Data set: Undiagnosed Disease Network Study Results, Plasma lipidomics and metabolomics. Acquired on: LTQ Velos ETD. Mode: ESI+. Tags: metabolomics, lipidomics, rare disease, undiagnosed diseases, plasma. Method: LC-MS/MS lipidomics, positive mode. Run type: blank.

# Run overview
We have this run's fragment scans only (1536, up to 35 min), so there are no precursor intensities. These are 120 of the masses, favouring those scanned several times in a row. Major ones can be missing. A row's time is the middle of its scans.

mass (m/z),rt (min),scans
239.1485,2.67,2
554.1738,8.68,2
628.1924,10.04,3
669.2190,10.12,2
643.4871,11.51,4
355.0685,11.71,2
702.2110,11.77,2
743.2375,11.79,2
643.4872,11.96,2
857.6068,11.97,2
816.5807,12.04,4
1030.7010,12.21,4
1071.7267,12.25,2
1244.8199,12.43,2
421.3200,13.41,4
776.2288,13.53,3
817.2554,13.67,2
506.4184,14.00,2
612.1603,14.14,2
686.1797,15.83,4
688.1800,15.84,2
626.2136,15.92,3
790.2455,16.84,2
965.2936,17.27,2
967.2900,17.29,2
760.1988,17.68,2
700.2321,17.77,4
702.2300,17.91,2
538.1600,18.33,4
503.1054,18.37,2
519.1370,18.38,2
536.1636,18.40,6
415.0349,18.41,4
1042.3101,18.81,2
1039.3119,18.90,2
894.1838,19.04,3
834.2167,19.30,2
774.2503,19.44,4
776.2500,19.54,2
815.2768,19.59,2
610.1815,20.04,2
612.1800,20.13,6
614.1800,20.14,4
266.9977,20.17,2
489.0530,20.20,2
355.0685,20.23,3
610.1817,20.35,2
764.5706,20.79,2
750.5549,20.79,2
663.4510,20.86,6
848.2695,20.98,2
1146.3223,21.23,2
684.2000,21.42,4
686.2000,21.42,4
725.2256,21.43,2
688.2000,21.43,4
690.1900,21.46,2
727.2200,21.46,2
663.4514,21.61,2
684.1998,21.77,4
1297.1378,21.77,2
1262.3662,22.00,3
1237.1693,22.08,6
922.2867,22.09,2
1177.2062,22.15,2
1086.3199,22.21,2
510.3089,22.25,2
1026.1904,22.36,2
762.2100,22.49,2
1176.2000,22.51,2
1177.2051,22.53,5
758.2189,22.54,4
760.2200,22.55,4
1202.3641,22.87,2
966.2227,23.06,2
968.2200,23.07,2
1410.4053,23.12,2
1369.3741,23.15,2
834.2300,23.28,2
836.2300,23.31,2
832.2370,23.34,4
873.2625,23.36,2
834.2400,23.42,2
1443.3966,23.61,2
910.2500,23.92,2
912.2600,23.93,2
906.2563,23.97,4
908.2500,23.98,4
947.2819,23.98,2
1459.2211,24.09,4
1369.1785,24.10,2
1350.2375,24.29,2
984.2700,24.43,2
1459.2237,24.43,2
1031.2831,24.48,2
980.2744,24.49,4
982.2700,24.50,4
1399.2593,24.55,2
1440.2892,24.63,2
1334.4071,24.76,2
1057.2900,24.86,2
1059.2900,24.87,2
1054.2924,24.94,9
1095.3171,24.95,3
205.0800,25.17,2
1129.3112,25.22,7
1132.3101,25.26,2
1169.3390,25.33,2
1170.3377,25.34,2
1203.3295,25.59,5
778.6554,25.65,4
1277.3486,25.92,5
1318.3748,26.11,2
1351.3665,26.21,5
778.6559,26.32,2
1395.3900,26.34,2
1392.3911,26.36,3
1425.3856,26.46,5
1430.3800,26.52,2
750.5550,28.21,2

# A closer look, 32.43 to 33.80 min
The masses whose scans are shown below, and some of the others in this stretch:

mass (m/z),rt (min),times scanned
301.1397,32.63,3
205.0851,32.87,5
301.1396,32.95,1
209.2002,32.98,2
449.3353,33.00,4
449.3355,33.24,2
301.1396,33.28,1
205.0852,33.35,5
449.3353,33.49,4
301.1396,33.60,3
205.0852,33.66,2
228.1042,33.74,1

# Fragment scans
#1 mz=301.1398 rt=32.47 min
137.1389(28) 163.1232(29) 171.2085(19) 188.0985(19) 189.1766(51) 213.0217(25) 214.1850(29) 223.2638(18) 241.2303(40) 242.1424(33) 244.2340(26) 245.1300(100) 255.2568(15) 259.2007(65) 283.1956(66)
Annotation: Best ion formula, uncertain: C16H22NaO4+. A better scan would help confirm this.

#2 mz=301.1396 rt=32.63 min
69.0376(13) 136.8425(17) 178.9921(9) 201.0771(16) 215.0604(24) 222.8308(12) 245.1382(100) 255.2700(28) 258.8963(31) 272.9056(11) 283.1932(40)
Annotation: Best ion formula, uncertain: C16H22NaO4+. A better scan would help confirm this.

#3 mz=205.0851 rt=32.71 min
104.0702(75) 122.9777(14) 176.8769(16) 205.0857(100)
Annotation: Best ion formula, uncertain: C12H13O3+. A better scan would help confirm this.

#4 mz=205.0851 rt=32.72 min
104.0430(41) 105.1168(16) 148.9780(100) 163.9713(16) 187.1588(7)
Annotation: Best ion formula, uncertain: C12H13O3+. A better scan would help confirm this. Much of the strong signal is not assigned to this ion.

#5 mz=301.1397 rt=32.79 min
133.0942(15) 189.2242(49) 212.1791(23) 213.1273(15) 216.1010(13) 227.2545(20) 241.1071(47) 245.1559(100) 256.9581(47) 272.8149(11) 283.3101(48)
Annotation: Best ion formula, uncertain: C16H22NaO4+. A better scan would help confirm this.

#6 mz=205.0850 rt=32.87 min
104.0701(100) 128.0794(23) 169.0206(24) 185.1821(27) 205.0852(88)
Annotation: Best ion formula, uncertain: C12H13O3+. A better scan would help confirm this.

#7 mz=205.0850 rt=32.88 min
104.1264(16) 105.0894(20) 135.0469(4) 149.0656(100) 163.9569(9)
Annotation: Best ion formula, uncertain: C12H13O3+. A better scan would help confirm this. Much of the strong signal is not assigned to this ion.

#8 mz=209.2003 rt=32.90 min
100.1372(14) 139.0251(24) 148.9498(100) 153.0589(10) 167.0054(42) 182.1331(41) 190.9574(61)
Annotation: Reads as siloxane background ion. A better scan would help confirm this.

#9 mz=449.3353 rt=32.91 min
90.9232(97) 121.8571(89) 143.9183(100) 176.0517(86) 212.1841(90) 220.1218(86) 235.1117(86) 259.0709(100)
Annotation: Best ion formula, uncertain: C26H45N2O4+. A better scan would help confirm this.

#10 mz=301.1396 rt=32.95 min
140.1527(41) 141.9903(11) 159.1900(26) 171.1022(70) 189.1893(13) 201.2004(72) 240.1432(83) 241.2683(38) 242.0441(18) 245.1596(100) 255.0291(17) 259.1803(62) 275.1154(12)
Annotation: Best ion formula, uncertain: C16H22NaO4+. A better scan would help confirm this.

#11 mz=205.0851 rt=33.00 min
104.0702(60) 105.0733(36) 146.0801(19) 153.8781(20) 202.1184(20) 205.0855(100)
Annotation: Best ion formula, uncertain: C12H13O3+. A better scan would help confirm this.

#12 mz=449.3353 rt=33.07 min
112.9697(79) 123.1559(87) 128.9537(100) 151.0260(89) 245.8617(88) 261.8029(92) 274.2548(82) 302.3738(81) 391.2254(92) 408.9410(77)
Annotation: Best ion formula, uncertain: C26H45N2O4+. A better scan would help confirm this.

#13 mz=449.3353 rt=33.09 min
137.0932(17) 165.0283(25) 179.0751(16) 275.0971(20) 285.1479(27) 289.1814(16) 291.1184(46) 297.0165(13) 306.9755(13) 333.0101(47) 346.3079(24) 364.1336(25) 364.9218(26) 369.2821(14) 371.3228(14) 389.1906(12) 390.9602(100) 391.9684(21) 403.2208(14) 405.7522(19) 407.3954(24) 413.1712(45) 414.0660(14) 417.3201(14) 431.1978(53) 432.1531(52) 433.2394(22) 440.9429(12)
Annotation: Best ion formula, uncertain: C26H45N2O4+. A better scan would help confirm this. Much of the strong signal is not assigned to this ion.

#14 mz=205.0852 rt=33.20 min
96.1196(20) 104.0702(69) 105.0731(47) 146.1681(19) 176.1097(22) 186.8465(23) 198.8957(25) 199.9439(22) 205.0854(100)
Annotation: Best ion formula, uncertain: C12H13O3+. A better scan would help confirm this.

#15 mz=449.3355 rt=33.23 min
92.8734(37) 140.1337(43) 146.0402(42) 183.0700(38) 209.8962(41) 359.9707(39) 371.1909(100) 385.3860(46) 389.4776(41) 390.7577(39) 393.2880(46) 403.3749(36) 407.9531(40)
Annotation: Best ion formula, uncertain: C26H45N2O4+. A better scan would help confirm this.

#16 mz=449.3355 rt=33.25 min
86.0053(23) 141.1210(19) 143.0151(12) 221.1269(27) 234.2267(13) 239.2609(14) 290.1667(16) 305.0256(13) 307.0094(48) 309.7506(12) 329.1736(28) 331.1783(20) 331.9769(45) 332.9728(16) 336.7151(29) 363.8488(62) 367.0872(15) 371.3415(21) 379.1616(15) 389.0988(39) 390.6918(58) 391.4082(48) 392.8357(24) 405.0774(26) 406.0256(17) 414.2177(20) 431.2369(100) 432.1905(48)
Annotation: Best ion formula, uncertain: C26H45N2O4+. A better scan would help confirm this. Much of the strong signal is not assigned to this ion.

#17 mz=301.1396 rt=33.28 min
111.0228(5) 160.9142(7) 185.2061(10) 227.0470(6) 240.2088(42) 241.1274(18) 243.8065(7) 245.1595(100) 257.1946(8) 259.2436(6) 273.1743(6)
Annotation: Best ion formula, uncertain: C16H22NaO4+. A better scan would help confirm this.

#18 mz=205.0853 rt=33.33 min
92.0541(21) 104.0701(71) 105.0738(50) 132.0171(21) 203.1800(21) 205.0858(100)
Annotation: Best ion formula, uncertain: C12H13O3+. A better scan would help confirm this.

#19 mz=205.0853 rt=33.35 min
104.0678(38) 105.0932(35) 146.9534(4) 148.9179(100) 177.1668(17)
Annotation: Best ion formula, uncertain: C12H13O3+. A better scan would help confirm this. Much of the strong signal is not assigned to this ion.

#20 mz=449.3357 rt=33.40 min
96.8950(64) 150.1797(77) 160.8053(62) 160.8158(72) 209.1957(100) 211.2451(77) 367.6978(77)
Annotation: Best ion formula, uncertain: C26H45N2O4+. A better scan would help confirm this.

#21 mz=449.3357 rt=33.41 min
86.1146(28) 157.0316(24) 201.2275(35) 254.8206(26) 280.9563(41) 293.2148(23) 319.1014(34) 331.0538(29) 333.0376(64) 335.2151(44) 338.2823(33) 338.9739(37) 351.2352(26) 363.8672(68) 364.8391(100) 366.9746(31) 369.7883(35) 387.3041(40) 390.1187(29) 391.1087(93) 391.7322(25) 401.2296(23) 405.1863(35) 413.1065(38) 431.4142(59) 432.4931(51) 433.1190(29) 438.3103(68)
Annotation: Best ion formula, uncertain: C26H45N2O4+. A better scan would help confirm this.

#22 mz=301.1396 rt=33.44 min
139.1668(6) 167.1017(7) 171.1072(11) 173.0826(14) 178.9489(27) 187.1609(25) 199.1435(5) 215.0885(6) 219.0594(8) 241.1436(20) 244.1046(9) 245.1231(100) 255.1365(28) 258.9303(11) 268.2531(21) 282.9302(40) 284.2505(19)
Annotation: Best ion formula, uncertain: C16H22NaO4+. A better scan would help confirm this.

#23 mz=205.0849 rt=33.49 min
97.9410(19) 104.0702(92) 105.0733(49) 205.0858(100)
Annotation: Best ion formula, uncertain: C12H13O3+. A better scan would help confirm this.

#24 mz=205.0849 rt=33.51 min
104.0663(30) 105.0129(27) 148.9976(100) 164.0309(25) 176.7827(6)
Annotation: Composition C12H13O3+; not identified further. Possibly formed in the source. Much of the strong signal is not assigned to this ion.

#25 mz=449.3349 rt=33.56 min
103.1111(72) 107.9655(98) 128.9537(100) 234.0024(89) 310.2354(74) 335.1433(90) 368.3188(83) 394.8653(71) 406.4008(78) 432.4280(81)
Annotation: Best ion formula, uncertain: C26H45N2O4+. A better scan would help confirm this.

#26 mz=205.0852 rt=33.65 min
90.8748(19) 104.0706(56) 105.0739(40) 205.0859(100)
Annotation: Best ion formula, uncertain: C12H13O3+. A better scan would help confirm this.

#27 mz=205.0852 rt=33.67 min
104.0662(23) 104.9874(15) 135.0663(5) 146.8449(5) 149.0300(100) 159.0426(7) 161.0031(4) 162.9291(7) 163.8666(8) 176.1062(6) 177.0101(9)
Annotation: Best ion formula, uncertain: C12H13O3+. A better scan would help confirm this. Much of the strong signal is not assigned to this ion.

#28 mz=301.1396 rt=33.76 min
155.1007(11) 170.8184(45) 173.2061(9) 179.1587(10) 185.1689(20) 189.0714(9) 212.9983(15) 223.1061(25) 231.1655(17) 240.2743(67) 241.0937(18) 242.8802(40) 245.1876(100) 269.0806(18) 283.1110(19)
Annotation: Best ion formula, uncertain: C16H22NaO4+. A better scan would help confirm this.

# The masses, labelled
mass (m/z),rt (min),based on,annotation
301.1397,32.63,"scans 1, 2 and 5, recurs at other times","tentatively C16H22NaO4+ (perhaps background, or a peak's tail)"
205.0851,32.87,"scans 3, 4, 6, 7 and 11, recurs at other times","tentatively C12H13O3+ (perhaps background, or a peak's tail)"
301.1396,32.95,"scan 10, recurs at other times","tentatively C16H22NaO4+ (perhaps background, or a peak's tail)"
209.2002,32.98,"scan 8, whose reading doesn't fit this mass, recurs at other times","not assigned (perhaps background, or a peak's tail)"
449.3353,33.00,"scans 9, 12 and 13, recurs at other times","tentatively C26H45N2O4+ (perhaps background, or a peak's tail)"
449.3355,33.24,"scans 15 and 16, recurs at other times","tentatively C26H45N2O4+ (perhaps background, or a peak's tail)"
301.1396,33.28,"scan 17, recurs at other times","tentatively C16H22NaO4+ (perhaps background, or a peak's tail)"
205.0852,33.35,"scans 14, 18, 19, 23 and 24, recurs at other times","tentatively C12H13O3+ (perhaps background, or a peak's tail)"
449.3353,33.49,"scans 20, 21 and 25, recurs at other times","tentatively C26H45N2O4+ (perhaps background, or a peak's tail)"
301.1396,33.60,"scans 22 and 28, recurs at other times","tentatively C16H22NaO4+ (perhaps background, or a peak's tail)"
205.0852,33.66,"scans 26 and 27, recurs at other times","tentatively C12H13O3+ (perhaps background, or a peak's tail)"
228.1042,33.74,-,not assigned